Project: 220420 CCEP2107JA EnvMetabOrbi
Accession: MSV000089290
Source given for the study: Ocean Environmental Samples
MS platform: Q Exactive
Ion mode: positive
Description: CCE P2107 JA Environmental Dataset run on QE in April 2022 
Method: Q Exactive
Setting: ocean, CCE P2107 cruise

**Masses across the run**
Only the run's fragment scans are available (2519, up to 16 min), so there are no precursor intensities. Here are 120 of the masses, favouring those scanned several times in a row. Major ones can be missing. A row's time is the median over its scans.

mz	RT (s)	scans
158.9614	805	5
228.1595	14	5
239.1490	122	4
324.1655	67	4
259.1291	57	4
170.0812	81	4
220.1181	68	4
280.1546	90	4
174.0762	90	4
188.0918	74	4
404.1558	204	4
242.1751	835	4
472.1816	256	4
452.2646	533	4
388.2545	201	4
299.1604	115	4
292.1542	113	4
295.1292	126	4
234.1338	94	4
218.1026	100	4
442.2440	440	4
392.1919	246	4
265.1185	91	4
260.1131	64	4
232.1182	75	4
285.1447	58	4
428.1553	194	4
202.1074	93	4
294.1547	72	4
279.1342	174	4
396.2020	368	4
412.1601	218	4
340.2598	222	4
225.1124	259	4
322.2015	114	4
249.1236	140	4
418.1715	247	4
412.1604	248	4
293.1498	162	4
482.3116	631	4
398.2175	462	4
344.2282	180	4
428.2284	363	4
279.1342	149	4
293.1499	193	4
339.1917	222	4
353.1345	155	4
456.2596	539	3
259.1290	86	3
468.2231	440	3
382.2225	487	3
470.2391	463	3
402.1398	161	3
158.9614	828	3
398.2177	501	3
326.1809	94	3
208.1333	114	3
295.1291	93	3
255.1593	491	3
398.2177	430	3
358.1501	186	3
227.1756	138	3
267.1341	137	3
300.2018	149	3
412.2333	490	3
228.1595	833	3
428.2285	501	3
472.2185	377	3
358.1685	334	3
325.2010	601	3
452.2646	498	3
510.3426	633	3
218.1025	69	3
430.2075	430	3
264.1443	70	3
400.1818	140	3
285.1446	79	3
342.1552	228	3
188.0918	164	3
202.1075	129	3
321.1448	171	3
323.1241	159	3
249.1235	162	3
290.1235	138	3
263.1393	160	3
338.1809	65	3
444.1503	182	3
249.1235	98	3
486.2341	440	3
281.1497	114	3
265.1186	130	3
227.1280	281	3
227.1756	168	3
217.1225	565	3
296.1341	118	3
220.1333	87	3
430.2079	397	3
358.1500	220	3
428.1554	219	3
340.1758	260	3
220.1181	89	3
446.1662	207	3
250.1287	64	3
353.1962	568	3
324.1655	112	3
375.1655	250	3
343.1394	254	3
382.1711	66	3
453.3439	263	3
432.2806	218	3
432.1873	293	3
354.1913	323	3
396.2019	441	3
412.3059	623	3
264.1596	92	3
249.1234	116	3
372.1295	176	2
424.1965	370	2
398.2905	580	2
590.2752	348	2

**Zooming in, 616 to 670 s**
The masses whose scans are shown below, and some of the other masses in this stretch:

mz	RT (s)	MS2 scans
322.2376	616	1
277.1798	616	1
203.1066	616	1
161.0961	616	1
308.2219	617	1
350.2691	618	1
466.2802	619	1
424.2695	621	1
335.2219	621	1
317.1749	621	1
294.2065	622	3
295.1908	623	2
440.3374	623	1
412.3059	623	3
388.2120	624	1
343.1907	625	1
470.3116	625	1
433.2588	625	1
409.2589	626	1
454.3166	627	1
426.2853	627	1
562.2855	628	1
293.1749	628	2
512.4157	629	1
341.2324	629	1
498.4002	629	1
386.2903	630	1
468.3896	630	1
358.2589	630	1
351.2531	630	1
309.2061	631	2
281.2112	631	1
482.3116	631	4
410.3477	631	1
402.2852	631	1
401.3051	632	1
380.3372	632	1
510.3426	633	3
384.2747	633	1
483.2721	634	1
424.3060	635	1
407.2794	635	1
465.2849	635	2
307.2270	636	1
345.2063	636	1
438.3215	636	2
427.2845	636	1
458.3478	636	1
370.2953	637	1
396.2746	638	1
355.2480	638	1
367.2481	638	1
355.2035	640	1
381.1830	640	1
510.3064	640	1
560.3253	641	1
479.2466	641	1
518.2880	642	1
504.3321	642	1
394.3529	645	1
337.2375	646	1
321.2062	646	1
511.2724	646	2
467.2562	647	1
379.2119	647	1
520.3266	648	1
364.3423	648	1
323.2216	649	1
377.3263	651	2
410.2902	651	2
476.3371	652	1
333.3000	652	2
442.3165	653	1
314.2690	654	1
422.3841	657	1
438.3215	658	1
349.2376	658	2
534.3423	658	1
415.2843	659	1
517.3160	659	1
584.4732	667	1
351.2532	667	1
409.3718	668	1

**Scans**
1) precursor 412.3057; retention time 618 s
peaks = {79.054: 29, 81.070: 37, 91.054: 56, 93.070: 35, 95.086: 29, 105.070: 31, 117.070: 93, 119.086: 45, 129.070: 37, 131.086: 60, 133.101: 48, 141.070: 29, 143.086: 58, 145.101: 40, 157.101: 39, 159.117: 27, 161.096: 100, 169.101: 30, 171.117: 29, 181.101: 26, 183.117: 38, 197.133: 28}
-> Composition C23H42NO5+; not identified further.
Annotated peaks: m/z 197.133 C15H17+; m/z 183.117 C14H15+; m/z 181.101 C14H13+; m/z 171.117 C13H15+; m/z 169.101 C13H13+; m/z 161.096 C11H13O+; m/z 159.117 C12H15+; m/z 157.101 C12H13+; m/z 145.101 C11H13+; m/z 143.086 C11H11+; m/z 141.070 C11H9+; m/z 133.101 C10H13+; m/z 131.086 C10H11+; m/z 129.070 C10H9+; m/z 119.086 C9H11+; m/z 117.070 C9H9+; m/z 105.070 C8H9+; m/z 95.086 C7H11+; m/z 93.070 C7H9+; m/z 91.054 C7H7+; m/z 81.070 C6H9+; m/z 79.054 C6H7+

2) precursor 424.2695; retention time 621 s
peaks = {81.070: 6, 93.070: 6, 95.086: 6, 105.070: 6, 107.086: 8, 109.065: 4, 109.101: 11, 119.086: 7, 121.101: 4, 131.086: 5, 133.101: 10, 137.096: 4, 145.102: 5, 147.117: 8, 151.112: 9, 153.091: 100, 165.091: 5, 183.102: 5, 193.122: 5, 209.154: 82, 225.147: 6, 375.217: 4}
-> Composition C23H38NO6+; not identified further.
Annotated peaks: m/z 375.217 C22H31O5+; m/z 209.154 C13H21O2+; m/z 193.122 C12H17O2+; m/z 183.102 C10H15O3+; m/z 165.091 C10H13O2+; m/z 153.091 C9H13O2+; m/z 151.112 C10H15O+; m/z 147.117 C11H15+; m/z 145.102 C11H13+; m/z 137.096 C9H13O+; m/z 133.101 C10H13+; m/z 131.086 C10H11+; m/z 121.101 C9H13+; m/z 119.086 C9H11+; m/z 109.101 C8H13+; m/z 109.065 C7H9O+; m/z 107.086 C8H11+; m/z 105.070 C8H9+; m/z 95.086 C7H11+; m/z 93.070 C7H9+; m/z 81.070 C6H9+

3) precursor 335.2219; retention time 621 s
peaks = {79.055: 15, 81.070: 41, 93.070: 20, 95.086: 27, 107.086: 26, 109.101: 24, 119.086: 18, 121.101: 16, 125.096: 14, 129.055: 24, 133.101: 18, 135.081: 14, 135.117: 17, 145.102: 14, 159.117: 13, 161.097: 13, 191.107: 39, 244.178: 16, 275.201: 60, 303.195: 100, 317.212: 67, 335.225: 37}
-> Composition C20H31O4+; not identified further.
Annotated peaks: m/z 335.225 C20H31O4+ precursor; m/z 317.212 C20H29O3+; m/z 303.195 C19H27O3+; m/z 275.201 C18H27O2+; m/z 191.107 C12H15O2+; m/z 161.097 C11H13O+; m/z 159.117 C12H15+; m/z 145.102 C11H13+; m/z 135.117 C10H15+; m/z 135.081 C9H11O+; m/z 133.101 C10H13+; m/z 129.055 C6H9O3+; m/z 125.096 C8H13O+; m/z 121.101 C9H13+; m/z 119.086 C9H11+; m/z 109.101 C8H13+; m/z 107.086 C8H11+; m/z 95.086 C7H11+; m/z 93.070 C7H9+; m/z 81.070 C6H9+; m/z 79.055 C6H7+

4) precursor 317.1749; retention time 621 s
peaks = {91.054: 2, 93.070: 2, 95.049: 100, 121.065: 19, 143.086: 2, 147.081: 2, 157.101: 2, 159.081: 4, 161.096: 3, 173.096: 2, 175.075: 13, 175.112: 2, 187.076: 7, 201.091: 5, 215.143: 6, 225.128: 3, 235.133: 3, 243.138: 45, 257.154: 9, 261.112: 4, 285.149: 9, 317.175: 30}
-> Composition C19H25O4+; not identified further.
Annotated peaks: m/z 317.175 C19H25O4+ precursor; m/z 285.149 C18H21O3+; m/z 261.112 C15H17O4+; m/z 257.154 C17H21O2+; m/z 243.138 C16H19O2+; m/z 215.143 C15H19O+; m/z 201.091 C13H13O2+; m/z 187.076 C12H11O2+; m/z 175.075 C11H11O2+; m/z 121.065 C8H9O+; m/z 95.049 C6H7O+

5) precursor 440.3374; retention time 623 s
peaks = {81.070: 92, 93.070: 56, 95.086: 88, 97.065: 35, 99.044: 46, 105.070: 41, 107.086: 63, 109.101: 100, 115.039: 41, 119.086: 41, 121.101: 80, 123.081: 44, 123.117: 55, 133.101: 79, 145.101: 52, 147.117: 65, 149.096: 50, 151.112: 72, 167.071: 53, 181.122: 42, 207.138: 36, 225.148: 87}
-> Tentative composition C25H46NO5+.
Annotated peaks: m/z 225.148 C13H21O3+; m/z 207.138 C13H19O2+; m/z 181.122 C11H17O2+; m/z 167.071 C9H11O3+; m/z 151.112 C10H15O+; m/z 149.096 C10H13O+; m/z 147.117 C11H15+; m/z 145.101 C11H13+; m/z 133.101 C10H13+; m/z 123.117 C9H15+; m/z 123.081 C8H11O+; m/z 121.101 C9H13+; m/z 119.086 C9H11+; m/z 115.039 C5H7O3+; m/z 109.101 C8H13+; m/z 107.086 C8H11+; m/z 105.070 C8H9+; m/z 99.044 C5H7O2+; m/z 97.065 C6H9O+; m/z 95.086 C7H11+; m/z 93.070 C7H9+; m/z 81.070 C6H9+

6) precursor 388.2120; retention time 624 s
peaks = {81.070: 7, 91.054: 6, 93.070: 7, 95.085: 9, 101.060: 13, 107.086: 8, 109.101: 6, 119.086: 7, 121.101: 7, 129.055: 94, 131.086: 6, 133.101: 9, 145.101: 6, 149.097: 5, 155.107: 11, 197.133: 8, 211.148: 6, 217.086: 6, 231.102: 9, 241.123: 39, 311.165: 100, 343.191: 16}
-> Tentative composition C22H30NO5+.
Annotated peaks: m/z 343.191 C21H27O4+; m/z 311.165 C20H23O3+; m/z 241.123 C16H17O2+; m/z 231.102 C14H15O3+; m/z 217.086 C13H13O3+; m/z 211.148 C16H19+; m/z 197.133 C15H17+; m/z 155.107 C9H15O2+; m/z 149.097 C10H13O+; m/z 145.101 C11H13+; m/z 133.101 C10H13+; m/z 131.086 C10H11+; m/z 129.055 C6H9O3+; m/z 121.101 C9H13+; m/z 119.086 C9H11+; m/z 109.101 C8H13+; m/z 107.086 C8H11+; m/z 101.060 C5H9O2+; m/z 95.085 C7H11+; m/z 93.070 C7H9+; m/z 91.054 C7H7+; m/z 81.070 C6H9+

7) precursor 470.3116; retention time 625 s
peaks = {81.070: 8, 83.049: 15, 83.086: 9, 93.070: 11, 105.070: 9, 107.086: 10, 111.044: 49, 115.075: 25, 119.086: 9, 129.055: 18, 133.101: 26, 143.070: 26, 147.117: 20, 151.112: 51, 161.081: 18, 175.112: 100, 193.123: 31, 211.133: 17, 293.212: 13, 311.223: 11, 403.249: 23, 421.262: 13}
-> C25H44NO7+; most likely C25H40O7 as [M+NH4]+. No structure assigned.
Annotated peaks: m/z 403.249 C24H35O5+; m/z 311.223 C18H31O4+; m/z 293.212 C18H29O3+; m/z 211.133 C12H19O3+; m/z 193.123 C12H17O2+; m/z 175.112 C12H15O+; m/z 161.081 C7H13O4+; m/z 151.112 C10H15O+; m/z 147.117 C11H15+; m/z 143.070 C7H11O3+; m/z 133.101 C10H13+; m/z 129.055 C6H9O3+; m/z 119.086 C9H11+; m/z 115.075 C6H11O2+; m/z 111.044 C6H7O2+; m/z 107.086 C8H11+; m/z 105.070 C8H9+; m/z 93.070 C7H9+; m/z 83.086 C6H11+; m/z 83.049 C5H7O+; m/z 81.070 C6H9+

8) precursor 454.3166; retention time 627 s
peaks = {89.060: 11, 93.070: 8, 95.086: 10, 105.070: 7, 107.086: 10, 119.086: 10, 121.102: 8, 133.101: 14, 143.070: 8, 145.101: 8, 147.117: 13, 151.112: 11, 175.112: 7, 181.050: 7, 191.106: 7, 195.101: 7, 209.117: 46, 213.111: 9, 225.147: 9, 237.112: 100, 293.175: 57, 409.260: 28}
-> C25H44NO6+; most likely C25H40O6 as [M+NH4]+. No structure assigned.
Annotated peaks: m/z 409.260 C23H37O6+; m/z 293.175 C17H25O4+; m/z 237.112 C13H17O4+; m/z 209.117 C12H17O3+; m/z 195.101 C11H15O3+; m/z 191.106 C12H15O2+; m/z 181.050 C9H9O4+; m/z 175.112 C12H15O+; m/z 151.112 C10H15O+; m/z 147.117 C11H15+; m/z 145.101 C11H13+; m/z 143.070 C7H11O3+; m/z 133.101 C10H13+; m/z 121.102 C9H13+; m/z 119.086 C9H11+; m/z 107.086 C8H11+; m/z 105.070 C8H9+; m/z 95.086 C7H11+; m/z 93.070 C7H9+

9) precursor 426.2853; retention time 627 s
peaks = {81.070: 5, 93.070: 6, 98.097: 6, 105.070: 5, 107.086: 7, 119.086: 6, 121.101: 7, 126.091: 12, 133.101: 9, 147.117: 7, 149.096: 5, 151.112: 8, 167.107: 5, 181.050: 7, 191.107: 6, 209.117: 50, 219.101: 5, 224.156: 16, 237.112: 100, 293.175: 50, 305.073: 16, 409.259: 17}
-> Composition C23H40NO6+; not identified further.
Annotated peaks: m/z 409.259 C23H37O6+; m/z 293.175 C17H25O4+; m/z 237.112 C13H17O4+; m/z 224.156 C17H20+•; m/z 219.101 C13H15O3+; m/z 209.117 C12H17O3+; m/z 191.107 C12H15O2+; m/z 181.050 C9H9O4+; m/z 167.107 C10H15O2+; m/z 151.112 C10H15O+; m/z 149.096 C10H13O+; m/z 147.117 C11H15+; m/z 133.101 C10H13+; m/z 121.101 C9H13+; m/z 119.086 C9H11+; m/z 107.086 C8H11+; m/z 105.070 C8H9+; m/z 93.070 C7H9+; m/z 81.070 C6H9+

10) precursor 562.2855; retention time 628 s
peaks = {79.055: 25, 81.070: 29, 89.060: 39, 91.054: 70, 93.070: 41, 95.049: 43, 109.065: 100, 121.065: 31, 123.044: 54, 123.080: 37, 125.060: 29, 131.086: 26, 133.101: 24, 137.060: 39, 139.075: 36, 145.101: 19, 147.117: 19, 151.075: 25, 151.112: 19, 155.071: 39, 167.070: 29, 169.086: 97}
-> Composition C26H44NO12+; not identified further.
Annotated peaks: m/z 169.086 C9H13O3+; m/z 167.070 C9H11O3+; m/z 155.071 C8H11O3+; m/z 151.112 C10H15O+; m/z 151.075 C9H11O2+; m/z 147.117 C11H15+; m/z 145.101 C11H13+; m/z 139.075 C8H11O2+; m/z 137.060 C8H9O2+; m/z 133.101 C10H13+; m/z 131.086 C10H11+; m/z 125.060 C7H9O2+; m/z 123.080 C8H11O+; m/z 123.044 C7H7O2+; m/z 121.065 C8H9O+; m/z 109.065 C7H9O+; m/z 95.049 C6H7O+; m/z 93.070 C7H9+; m/z 91.054 C7H7+; m/z 89.060 C4H9O2+; m/z 81.070 C6H9+; m/z 79.055 C6H7+

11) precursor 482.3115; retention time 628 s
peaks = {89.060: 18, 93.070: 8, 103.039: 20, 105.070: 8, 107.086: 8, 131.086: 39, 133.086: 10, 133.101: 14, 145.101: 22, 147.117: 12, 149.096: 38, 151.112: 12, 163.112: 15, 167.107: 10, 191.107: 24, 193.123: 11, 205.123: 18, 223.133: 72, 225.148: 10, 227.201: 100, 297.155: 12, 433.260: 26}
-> C26H44NO7+; most likely C26H40O7 as [M+NH4]+. No structure assigned.
Annotated peaks: m/z 433.260 C25H37O6+; m/z 227.201 C14H27O2+; m/z 225.148 C13H21O3+; m/z 223.133 C13H19O3+; m/z 205.123 C13H17O2+; m/z 193.123 C12H17O2+; m/z 191.107 C12H15O2+; m/z 167.107 C10H15O2+; m/z 163.112 C11H15O+; m/z 151.112 C10H15O+; m/z 149.096 C10H13O+; m/z 147.117 C11H15+; m/z 145.101 C11H13+; m/z 133.101 C10H13+; m/z 131.086 C10H11+; m/z 107.086 C8H11+; m/z 105.070 C8H9+; m/z 103.039 C4H7O3+; m/z 93.070 C7H9+

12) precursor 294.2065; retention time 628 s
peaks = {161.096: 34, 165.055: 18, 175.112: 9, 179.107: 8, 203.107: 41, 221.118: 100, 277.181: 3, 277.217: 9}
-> Composition C17H28NO3+; not identified further. Class: Benzene and substituted derivatives.
Annotated peaks: m/z 221.118 C13H17O3+; m/z 179.107 C11H15O2+; m/z 175.112 C12H15O+; m/z 165.055 C9H9O3+; m/z 161.096 C11H13O+

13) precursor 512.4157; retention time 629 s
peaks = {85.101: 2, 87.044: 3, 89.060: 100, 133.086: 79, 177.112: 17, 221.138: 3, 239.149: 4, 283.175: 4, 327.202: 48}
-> C26H58NO8+; most likely C26H54O8 as [M+NH4]+. No structure assigned.
Annotated peaks: m/z 327.202 C14H31O8+; m/z 283.175 C12H27O7+; m/z 239.149 C10H23O6+; m/z 177.112 C8H17O4+; m/z 133.086 C6H13O3+; m/z 89.060 C4H9O2+

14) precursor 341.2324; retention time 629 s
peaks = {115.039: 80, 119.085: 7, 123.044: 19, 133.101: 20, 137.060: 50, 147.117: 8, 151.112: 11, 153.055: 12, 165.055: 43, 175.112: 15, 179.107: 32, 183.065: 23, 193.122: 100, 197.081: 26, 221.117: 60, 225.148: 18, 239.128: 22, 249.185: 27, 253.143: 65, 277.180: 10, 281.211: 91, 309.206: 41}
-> C19H33O5+; most likely C19H32O5 as [M+H]+. No structure assigned.
Annotated peaks: m/z 309.206 C18H29O4+; m/z 281.211 C17H29O3+; m/z 277.180 C17H25O3+; m/z 253.143 C14H21O4+; m/z 249.185 C16H25O2+; m/z 239.128 C13H19O4+; m/z 225.148 C13H21O3+; m/z 197.081 C10H13O4+; m/z 193.122 C12H17O2+; m/z 183.065 C9H11O4+; m/z 179.107 C11H15O2+; m/z 175.112 C12H15O+; m/z 165.055 C9H9O3+; m/z 153.055 C8H9O3+; m/z 151.112 C10H15O+; m/z 147.117 C11H15+; m/z 137.060 C8H9O2+; m/z 133.101 C10H13+; m/z 123.044 C7H7O2+; m/z 119.085 C9H11+; m/z 115.039 C5H7O3+

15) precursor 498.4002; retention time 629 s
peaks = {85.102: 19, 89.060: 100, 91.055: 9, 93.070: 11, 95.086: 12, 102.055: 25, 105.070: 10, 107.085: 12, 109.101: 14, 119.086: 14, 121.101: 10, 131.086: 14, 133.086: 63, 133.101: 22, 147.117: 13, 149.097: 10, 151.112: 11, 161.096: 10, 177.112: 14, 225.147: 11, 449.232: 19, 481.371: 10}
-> Composition C25H56NO8+; not identified further. Class: Organooxygen compounds.
Annotated peaks: m/z 177.112 C8H17O4+; m/z 161.096 C11H13O+; m/z 151.112 C10H15O+; m/z 149.097 C10H13O+; m/z 147.117 C11H15+; m/z 133.101 C10H13+; m/z 133.086 C6H13O3+; m/z 131.086 C10H11+; m/z 121.101 C9H13+; m/z 119.086 C9H11+; m/z 109.101 C8H13+; m/z 107.085 C8H11+; m/z 105.070 C8H9+; m/z 95.086 C7H11+; m/z 93.070 C7H9+; m/z 91.055 C7H7+; m/z 89.060 C4H9O2+; m/z 85.102 C6H13+

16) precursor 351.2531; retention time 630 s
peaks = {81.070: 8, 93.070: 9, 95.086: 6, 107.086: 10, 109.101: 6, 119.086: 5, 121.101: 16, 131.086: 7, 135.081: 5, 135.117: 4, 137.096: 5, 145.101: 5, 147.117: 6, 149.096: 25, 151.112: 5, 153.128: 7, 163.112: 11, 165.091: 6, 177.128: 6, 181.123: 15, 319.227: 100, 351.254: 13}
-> C21H35O4+; most likely C21H34O4 as [M+H]+. No structure assigned.
Annotated peaks: m/z 351.254 C21H35O4+ precursor; m/z 319.227 C20H31O3+; m/z 181.123 C11H17O2+; m/z 177.128 C12H17O+; m/z 165.091 C10H13O2+; m/z 163.112 C11H15O+; m/z 153.128 C10H17O+; m/z 151.112 C10H15O+; m/z 149.096 C10H13O+; m/z 147.117 C11H15+; m/z 145.101 C11H13+; m/z 137.096 C9H13O+; m/z 135.117 C10H15+; m/z 135.081 C9H11O+; m/z 131.086 C10H11+; m/z 121.101 C9H13+; m/z 119.086 C9H11+; m/z 109.101 C8H13+; m/z 107.086 C8H11+; m/z 95.086 C7H11+; m/z 93.070 C7H9+; m/z 81.070 C6H9+

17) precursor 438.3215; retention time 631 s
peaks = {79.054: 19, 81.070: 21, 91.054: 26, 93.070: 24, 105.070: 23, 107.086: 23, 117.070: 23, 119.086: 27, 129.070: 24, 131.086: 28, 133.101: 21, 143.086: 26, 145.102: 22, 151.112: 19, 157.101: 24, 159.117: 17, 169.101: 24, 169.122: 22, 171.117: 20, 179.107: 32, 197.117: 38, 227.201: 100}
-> Composition C25H44NO5+; not identified further.
Annotated peaks: m/z 227.201 C14H27O2+; m/z 197.117 C11H17O3+; m/z 179.107 C11H15O2+; m/z 171.117 C13H15+; m/z 169.122 C10H17O2+; m/z 169.101 C13H13+; m/z 159.117 C12H15+; m/z 157.101 C12H13+; m/z 151.112 C10H15O+; m/z 145.102 C11H13+; m/z 143.086 C11H11+; m/z 133.101 C10H13+; m/z 131.086 C10H11+; m/z 129.070 C10H9+; m/z 119.086 C9H11+; m/z 117.070 C9H9+; m/z 107.086 C8H11+; m/z 105.070 C8H9+; m/z 93.070 C7H9+; m/z 91.054 C7H7+; m/z 81.070 C6H9+; m/z 79.054 C6H7+

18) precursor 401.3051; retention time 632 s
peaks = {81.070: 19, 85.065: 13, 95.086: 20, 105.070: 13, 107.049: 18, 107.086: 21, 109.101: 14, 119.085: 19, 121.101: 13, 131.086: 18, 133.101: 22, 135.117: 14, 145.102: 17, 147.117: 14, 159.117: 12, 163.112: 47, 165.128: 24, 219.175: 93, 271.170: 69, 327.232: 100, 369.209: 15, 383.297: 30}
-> Composition C26H41O3+; not identified further. Class: Benzene and substituted derivatives.
Annotated peaks: m/z 327.232 C22H31O2+; m/z 271.170 C18H23O2+; m/z 219.175 C15H23O+; m/z 165.128 C11H17O+; m/z 163.112 C11H15O+; m/z 159.117 C12H15+; m/z 147.117 C11H15+; m/z 145.102 C11H13+; m/z 135.117 C10H15+; m/z 133.101 C10H13+; m/z 131.086 C10H11+; m/z 121.101 C9H13+; m/z 119.085 C9H11+; m/z 109.101 C8H13+; m/z 107.086 C8H11+; m/z 107.049 C7H7O+; m/z 105.070 C8H9+; m/z 95.086 C7H11+; m/z 85.065 C5H9O+; m/z 81.070 C6H9+

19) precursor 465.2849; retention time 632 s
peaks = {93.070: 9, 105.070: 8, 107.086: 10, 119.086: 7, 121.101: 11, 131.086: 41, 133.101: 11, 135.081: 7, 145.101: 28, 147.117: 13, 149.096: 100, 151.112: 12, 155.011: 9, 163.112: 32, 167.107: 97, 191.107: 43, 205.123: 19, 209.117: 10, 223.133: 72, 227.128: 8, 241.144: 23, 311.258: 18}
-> Elutes with scan 11, and together they fit one molecule, C26H40O7, as [M+NH4]+ there and [M+H]+ here. The ion is then C26H41O7+.
Annotated peaks: m/z 311.258 C19H35O3+; m/z 241.144 C13H21O4+; m/z 227.128 C12H19O4+; m/z 223.133 C13H19O3+; m/z 209.117 C12H17O3+; m/z 205.123 C13H17O2+; m/z 191.107 C12H15O2+; m/z 167.107 C10H15O2+; m/z 163.112 C11H15O+; m/z 151.112 C10H15O+; m/z 149.096 C10H13O+; m/z 147.117 C11H15+; m/z 145.101 C11H13+; m/z 135.081 C9H11O+; m/z 133.101 C10H13+; m/z 131.086 C10H11+; m/z 121.101 C9H13+; m/z 119.086 C9H11+; m/z 107.086 C8H11+; m/z 105.070 C8H9+; m/z 93.070 C7H9+

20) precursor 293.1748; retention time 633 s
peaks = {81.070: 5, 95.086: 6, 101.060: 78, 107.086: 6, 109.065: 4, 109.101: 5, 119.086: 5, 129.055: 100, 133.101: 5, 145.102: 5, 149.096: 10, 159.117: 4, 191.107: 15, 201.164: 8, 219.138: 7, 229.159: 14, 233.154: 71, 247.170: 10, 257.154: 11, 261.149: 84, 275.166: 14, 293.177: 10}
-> Composition C17H25O4+; not identified further.
Annotated peaks: m/z 293.177 C17H25O4+ precursor; m/z 261.149 C16H21O3+; m/z 257.154 C17H21O2+; m/z 247.170 C16H23O2+; m/z 233.154 C15H21O2+; m/z 229.159 C16H21O+; m/z 219.138 C14H19O2+; m/z 201.164 C15H21+; m/z 191.107 C12H15O2+; m/z 159.117 C12H15+; m/z 149.096 C10H13O+; m/z 145.102 C11H13+; m/z 133.101 C10H13+; m/z 129.055 C6H9O3+; m/z 119.086 C9H11+; m/z 109.101 C8H13+; m/z 109.065 C7H9O+; m/z 107.086 C8H11+; m/z 101.060 C5H9O2+; m/z 95.086 C7H11+; m/z 81.070 C6H9+

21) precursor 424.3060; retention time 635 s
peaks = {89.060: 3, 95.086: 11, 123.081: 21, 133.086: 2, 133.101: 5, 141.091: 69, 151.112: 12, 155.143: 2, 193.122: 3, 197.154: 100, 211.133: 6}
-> C24H42NO5+; most likely C24H38O5 as [M+NH4]+. No structure assigned.
Annotated peaks: m/z 211.133 C12H19O3+; m/z 197.154 C12H21O2+; m/z 151.112 C10H15O+; m/z 141.091 C8H13O2+; m/z 133.101 C10H13+; m/z 123.081 C8H11O+; m/z 95.086 C7H11+

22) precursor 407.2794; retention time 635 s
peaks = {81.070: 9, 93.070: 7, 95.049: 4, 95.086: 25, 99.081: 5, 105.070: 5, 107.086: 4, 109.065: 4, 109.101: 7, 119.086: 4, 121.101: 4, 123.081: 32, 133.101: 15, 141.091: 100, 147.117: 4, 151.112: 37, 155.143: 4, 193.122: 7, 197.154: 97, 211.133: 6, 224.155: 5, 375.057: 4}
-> Comes out with scan 21, and together they fit one molecule, C24H38O5, as [M+NH4]+ there and [M+H]+ here. The ion is then C24H39O5+.
Annotated peaks: m/z 211.133 C12H19O3+; m/z 197.154 C12H21O2+; m/z 193.122 C12H17O2+; m/z 151.112 C10H15O+; m/z 141.091 C8H13O2+; m/z 133.101 C10H13+; m/z 123.081 C8H11O+; m/z 121.101 C9H13+; m/z 109.101 C8H13+; m/z 107.086 C8H11+; m/z 105.070 C8H9+; m/z 99.081 C6H11O+; m/z 95.086 C7H11+; m/z 95.049 C6H7O+; m/z 93.070 C7H9+; m/z 81.070 C6H9+

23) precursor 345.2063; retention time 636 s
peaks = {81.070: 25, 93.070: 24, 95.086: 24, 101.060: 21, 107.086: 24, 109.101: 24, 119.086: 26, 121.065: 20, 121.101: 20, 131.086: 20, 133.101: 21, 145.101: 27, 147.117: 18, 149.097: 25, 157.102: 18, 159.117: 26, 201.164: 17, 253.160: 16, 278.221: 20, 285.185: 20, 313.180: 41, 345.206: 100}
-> Composition C21H29O4+; not identified further.
Annotated peaks: m/z 345.206 C21H29O4+ precursor; m/z 313.180 C20H25O3+; m/z 285.185 C19H25O2+; m/z 201.164 C15H21+; m/z 159.117 C12H15+; m/z 157.102 C12H13+; m/z 149.097 C10H13O+; m/z 147.117 C11H15+; m/z 145.101 C11H13+; m/z 133.101 C10H13+; m/z 131.086 C10H11+; m/z 121.101 C9H13+; m/z 121.065 C8H9O+; m/z 119.086 C9H11+; m/z 109.101 C8H13+; m/z 107.086 C8H11+; m/z 101.060 C5H9O2+; m/z 95.086 C7H11+; m/z 93.070 C7H9+; m/z 81.070 C6H9+

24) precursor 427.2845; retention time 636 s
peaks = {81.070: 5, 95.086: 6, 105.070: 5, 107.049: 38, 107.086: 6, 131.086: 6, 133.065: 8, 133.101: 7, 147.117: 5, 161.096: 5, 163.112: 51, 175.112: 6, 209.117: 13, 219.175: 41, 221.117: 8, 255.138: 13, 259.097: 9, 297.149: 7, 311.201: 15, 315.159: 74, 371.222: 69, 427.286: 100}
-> Tentative composition C27H39O4+.
Annotated peaks: m/z 427.286 C27H39O4+ precursor; m/z 371.222 C23H31O4+; m/z 315.159 C19H23O4+; m/z 311.201 C21H27O2+; m/z 297.149 C19H21O3+; m/z 259.097 C15H15O4+; m/z 255.138 C17H19O2+; m/z 221.117 C13H17O3+; m/z 219.175 C15H23O+; m/z 209.117 C12H17O3+; m/z 175.112 C12H15O+; m/z 163.112 C11H15O+; m/z 161.096 C11H13O+; m/z 147.117 C11H15+; m/z 133.101 C10H13+; m/z 133.065 C9H9O+; m/z 131.086 C10H11+; m/z 107.086 C8H11+; m/z 107.049 C7H7O+; m/z 105.070 C8H9+; m/z 95.086 C7H11+; m/z 81.070 C6H9+

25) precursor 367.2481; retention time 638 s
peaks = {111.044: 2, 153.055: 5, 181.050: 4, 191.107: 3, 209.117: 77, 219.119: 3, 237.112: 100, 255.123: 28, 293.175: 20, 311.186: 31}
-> Tentative composition C21H35O5+.
Annotated peaks: m/z 311.186 C17H27O5+; m/z 293.175 C17H25O4+; m/z 255.123 C13H19O5+; m/z 237.112 C13H17O4+; m/z 209.117 C12H17O3+; m/z 153.055 C8H9O3+

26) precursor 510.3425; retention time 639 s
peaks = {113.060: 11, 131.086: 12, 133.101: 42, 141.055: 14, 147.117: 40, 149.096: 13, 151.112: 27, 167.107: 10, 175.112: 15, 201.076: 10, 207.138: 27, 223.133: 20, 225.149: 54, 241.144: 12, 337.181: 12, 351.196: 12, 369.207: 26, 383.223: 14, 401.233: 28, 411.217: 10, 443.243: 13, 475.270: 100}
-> C28H48NO7+; most likely C28H44O7 as [M+NH4]+. No structure assigned. A better scan would help confirm this.
Annotated peaks: m/z 241.144 C13H21O4+; m/z 225.149 C13H21O3+; m/z 223.133 C13H19O3+; m/z 207.138 C13H19O2+; m/z 201.076 C9H13O5+; m/z 175.112 C12H15O+; m/z 167.107 C10H15O2+; m/z 151.112 C10H15O+; m/z 149.096 C10H13O+; m/z 147.117 C11H15+; m/z 141.055 C7H9O3+; m/z 133.101 C10H13+; m/z 131.086 C10H11+; m/z 113.060 C6H9O2+

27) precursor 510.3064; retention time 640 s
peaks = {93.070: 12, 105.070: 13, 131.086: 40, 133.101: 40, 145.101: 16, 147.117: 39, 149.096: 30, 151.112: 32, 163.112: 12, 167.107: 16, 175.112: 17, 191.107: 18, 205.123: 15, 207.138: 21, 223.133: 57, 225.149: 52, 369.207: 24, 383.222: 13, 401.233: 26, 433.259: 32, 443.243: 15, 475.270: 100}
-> C27H44NO8+; most likely C27H40O8 as [M+NH4]+. No structure assigned.
Annotated peaks: m/z 475.270 C27H39O7+; m/z 443.243 C26H35O6+; m/z 433.259 C25H37O6+; m/z 401.233 C24H33O5+; m/z 383.222 C24H31O4+; m/z 225.149 C13H21O3+; m/z 223.133 C13H19O3+; m/z 207.138 C13H19O2+; m/z 205.123 C13H17O2+; m/z 191.107 C12H15O2+; m/z 175.112 C12H15O+; m/z 167.107 C10H15O2+; m/z 163.112 C11H15O+; m/z 151.112 C10H15O+; m/z 149.096 C10H13O+; m/z 147.117 C11H15+; m/z 145.101 C11H13+; m/z 133.101 C10H13+; m/z 131.086 C10H11+; m/z 105.070 C8H9+; m/z 93.070 C7H9+

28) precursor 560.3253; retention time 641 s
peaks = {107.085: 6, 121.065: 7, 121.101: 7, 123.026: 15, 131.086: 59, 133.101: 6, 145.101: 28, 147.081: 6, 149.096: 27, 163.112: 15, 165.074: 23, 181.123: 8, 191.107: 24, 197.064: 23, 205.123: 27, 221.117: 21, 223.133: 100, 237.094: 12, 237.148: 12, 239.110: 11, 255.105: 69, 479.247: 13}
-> C28H50NO8S+; most likely C28H46O8S as [M+NH4]+. No structure assigned.
Annotated peaks: m/z 479.247 C26H39O6S+; m/z 255.105 C13H19O3S+; m/z 239.110 C13H19O2S+; m/z 237.148 C14H21O3+; m/z 237.094 C13H17O2S+; m/z 223.133 C13H19O3+; m/z 221.117 C13H17O3+; m/z 205.123 C13H17O2+; m/z 197.064 C10H13O2S+; m/z 191.107 C12H15O2+; m/z 181.123 C11H17O2+; m/z 165.074 C10H13S+; m/z 163.112 C11H15O+; m/z 149.096 C10H13O+; m/z 147.081 C10H11O+; m/z 145.101 C11H13+; m/z 133.101 C10H13+; m/z 131.086 C10H11+; m/z 123.026 C7H7S+; m/z 121.101 C9H13+; m/z 121.065 C8H9O+; m/z 107.085 C8H11+

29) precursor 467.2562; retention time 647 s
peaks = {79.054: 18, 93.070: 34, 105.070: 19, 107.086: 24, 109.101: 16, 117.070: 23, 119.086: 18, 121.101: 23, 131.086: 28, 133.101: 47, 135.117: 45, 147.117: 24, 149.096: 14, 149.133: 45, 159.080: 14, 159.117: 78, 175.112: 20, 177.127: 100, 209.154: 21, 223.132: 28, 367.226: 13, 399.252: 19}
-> Fragments with one fitting formula: 159.117 C12H15+, 159.080 C11H11O+, 149.133 C11H17+, 149.096 C10H13O+, 147.117 C11H15+, 135.117 C10H15+, 133.101 C10H13+, 131.086 C10H11+, 121.101 C9H13+, 119.086 C9H11+, 117.070 C9H9+, 109.101 C8H13+, 107.086 C8H11+, 105.070 C8H9+, 93.070 C7H9+, 79.054 C6H7+. Tentative formulas, best first: C25H40O6P+, score 0.47. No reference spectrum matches.

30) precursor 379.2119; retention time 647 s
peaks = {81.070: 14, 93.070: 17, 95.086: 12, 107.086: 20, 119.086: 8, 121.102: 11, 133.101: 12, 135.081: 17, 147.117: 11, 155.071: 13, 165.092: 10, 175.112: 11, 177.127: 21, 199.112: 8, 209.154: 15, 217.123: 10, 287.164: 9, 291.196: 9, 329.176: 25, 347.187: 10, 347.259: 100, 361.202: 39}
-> C21H31O6+; most likely C21H30O6 as [M+H]+. No structure assigned.
Annotated peaks: m/z 361.202 C21H29O5+; m/z 329.176 C20H25O4+; m/z 291.196 C18H27O3+; m/z 287.164 C18H23O3+; m/z 217.123 C14H17O2+; m/z 209.154 C13H21O2+; m/z 199.112 C14H15O+; m/z 177.127 C12H17O+; m/z 175.112 C12H15O+; m/z 165.092 C10H13O2+; m/z 155.071 C8H11O3+; m/z 147.117 C11H15+; m/z 135.081 C9H11O+; m/z 133.101 C10H13+; m/z 121.102 C9H13+; m/z 119.086 C9H11+; m/z 107.086 C8H11+; m/z 95.086 C7H11+; m/z 93.070 C7H9+; m/z 81.070 C6H9+

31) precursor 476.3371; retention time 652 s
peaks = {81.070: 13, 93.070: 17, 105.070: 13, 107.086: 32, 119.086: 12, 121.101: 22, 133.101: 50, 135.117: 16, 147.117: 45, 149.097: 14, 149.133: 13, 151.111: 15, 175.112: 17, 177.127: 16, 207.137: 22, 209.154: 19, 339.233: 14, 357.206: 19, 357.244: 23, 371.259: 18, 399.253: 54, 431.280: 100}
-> Tentative composition C28H46NO5+.
Annotated peaks: m/z 431.280 C26H39O5+; m/z 399.253 C25H35O4+; m/z 371.259 C24H35O3+; m/z 209.154 C13H21O2+; m/z 207.137 C13H19O2+; m/z 177.127 C12H17O+; m/z 175.112 C12H15O+; m/z 151.111 C10H15O+; m/z 149.133 C11H17+; m/z 149.097 C10H13O+; m/z 147.117 C11H15+; m/z 135.117 C10H15+; m/z 133.101 C10H13+; m/z 121.101 C9H13+; m/z 119.086 C9H11+; m/z 107.086 C8H11+; m/z 105.070 C8H9+; m/z 93.070 C7H9+; m/z 81.070 C6H9+

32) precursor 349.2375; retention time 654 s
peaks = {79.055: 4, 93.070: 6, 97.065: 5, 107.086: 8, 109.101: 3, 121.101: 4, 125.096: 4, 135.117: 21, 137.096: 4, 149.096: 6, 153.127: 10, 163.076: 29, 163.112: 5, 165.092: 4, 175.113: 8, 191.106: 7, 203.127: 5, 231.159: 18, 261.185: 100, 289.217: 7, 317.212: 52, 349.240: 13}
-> C21H33O4+; most likely C21H32O4 as [M+H]+. No structure assigned.
Annotated peaks: m/z 349.240 C21H33O4+ precursor; m/z 317.212 C20H29O3+; m/z 289.217 C19H29O2+; m/z 261.185 C17H25O2+; m/z 231.159 C12H23O4+; m/z 203.127 C10H19O4+; m/z 175.113 C12H15O+; m/z 163.112 C11H15O+; m/z 163.076 C10H11O2+; m/z 153.127 C10H17O+; m/z 149.096 C10H13O+; m/z 137.096 C9H13O+; m/z 135.117 C10H15+; m/z 125.096 C8H13O+; m/z 107.086 C8H11+; m/z 97.065 C6H9O+; m/z 93.070 C7H9+; m/z 79.055 C6H7+

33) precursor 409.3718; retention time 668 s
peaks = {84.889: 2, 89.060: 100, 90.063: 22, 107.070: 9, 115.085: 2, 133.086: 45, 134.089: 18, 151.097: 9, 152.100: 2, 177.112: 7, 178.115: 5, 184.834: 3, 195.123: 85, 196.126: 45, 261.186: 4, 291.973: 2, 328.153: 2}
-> Fragments with one fitting formula: 151.097 C6H15O4+, 133.086 C6H13O3+, 107.070 C4H11O3+, 89.060 C4H9O2+. Commonly read as 133.086 (polyethylene glycol unit), 89.060 (polyethylene glycol unit), though other structures fit. No formula scored well. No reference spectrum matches.

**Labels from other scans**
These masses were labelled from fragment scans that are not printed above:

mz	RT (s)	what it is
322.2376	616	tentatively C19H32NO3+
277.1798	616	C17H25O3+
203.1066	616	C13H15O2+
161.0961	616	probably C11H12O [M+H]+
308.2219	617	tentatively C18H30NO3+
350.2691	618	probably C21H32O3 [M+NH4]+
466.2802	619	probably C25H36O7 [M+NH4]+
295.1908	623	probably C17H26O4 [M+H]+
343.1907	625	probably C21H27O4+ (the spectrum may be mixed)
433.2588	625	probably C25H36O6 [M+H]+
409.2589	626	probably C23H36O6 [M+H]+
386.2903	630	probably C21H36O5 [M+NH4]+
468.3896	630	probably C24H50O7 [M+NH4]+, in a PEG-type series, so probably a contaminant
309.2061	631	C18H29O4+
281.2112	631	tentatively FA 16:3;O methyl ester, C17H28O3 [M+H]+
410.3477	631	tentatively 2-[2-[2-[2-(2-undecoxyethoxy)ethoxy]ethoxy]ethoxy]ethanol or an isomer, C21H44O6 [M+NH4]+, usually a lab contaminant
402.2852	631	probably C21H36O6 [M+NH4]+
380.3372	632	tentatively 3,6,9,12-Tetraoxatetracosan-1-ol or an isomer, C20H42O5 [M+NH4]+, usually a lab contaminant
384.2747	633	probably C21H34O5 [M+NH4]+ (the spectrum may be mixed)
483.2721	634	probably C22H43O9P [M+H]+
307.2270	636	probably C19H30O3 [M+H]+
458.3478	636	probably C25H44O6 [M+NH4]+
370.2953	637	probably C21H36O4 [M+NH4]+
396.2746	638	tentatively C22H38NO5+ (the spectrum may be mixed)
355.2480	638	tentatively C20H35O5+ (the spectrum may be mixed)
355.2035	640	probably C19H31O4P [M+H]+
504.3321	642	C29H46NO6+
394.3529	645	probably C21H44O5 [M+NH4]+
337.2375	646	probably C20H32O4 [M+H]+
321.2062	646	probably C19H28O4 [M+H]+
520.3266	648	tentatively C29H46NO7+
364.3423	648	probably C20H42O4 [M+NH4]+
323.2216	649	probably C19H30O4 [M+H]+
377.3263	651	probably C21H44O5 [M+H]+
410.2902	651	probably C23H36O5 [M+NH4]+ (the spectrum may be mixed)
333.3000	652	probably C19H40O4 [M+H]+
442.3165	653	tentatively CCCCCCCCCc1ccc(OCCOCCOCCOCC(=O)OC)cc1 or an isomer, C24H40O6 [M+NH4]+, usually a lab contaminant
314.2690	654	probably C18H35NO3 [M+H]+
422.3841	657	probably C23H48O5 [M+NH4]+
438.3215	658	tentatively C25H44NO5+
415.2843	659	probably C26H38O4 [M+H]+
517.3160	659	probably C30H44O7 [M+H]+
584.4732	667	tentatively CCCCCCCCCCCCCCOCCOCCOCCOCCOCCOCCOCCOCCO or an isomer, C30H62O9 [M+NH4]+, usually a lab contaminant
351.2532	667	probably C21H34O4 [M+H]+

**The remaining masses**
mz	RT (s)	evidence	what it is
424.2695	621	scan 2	C23H38NO6+
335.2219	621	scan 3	C20H31O4+
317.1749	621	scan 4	C19H25O4+
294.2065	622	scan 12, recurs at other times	C17H28NO3+ (perhaps background, or a peak's tail)
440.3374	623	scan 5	tentatively C25H46NO5+
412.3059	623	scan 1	C23H42NO5+
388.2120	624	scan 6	tentatively C22H30NO5+
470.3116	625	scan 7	probably C25H40O7 [M+NH4]+
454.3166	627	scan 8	probably C25H40O6 [M+NH4]+
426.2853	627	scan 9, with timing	probably [M+NH4]+ of the molecule that gives 409.2589 (C23H36O6)
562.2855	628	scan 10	C26H44NO12+
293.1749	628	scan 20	C17H25O4+
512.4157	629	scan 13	probably C26H54O8 [M+NH4]+, in a PEG-type series, so probably a contaminant
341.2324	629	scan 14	probably C19H32O5 [M+H]+
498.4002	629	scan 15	C25H56NO8+
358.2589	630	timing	probably [M+NH4]+ of the molecule that gives 341.2324 (C19H32O5)
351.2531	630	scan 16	probably C21H34O4 [M+H]+
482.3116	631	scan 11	probably C26H40O7 [M+NH4]+
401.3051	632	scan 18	C26H41O3+
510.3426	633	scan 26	probably C28H44O7 [M+NH4]+
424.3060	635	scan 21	probably C24H38O5 [M+NH4]+
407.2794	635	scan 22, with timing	probably [M+H]+ of the molecule that gives 424.3060 (C24H38O5)
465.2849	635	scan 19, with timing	probably [M+H]+ of the molecule that gives 482.3116 (C26H40O7)
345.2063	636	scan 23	C21H29O4+
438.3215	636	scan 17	C25H44NO5+
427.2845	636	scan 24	tentatively C27H39O4+
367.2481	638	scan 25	tentatively C21H35O5+
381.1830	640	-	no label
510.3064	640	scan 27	probably C27H40O8 [M+NH4]+
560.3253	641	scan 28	probably C28H46O8S [M+NH4]+
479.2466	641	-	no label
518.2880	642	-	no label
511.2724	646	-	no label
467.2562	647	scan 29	no label
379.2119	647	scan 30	probably C21H30O6 [M+H]+
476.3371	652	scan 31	tentatively C28H46NO5+
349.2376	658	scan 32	probably C21H32O4 [M+H]+
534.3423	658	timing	probably [M+NH4]+ of the molecule that gives 517.3160 (C30H44O7)
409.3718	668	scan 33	no label

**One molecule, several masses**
- At 626 s, 2 masses probably come from one molecule, C23H36O6: 409.2589 [M+H]+ and 426.2853 [M+NH4]+.
- At 629 s, 2 masses probably come from one molecule, C19H32O5: 341.2324 [M+H]+ and 358.2589 [M+NH4]+.
- At 631 s, 2 masses probably come from one molecule, C26H40O7: 482.3116 [M+NH4]+ and 465.2849 [M+H]+.
- At 635 s, 2 masses probably come from one molecule, C24H38O5: 424.3060 [M+NH4]+ and 407.2794 [M+H]+.
- At 659 s, 2 masses probably come from one molecule, C30H44O7: 517.3160 [M+H]+ and 534.3423 [M+NH4]+.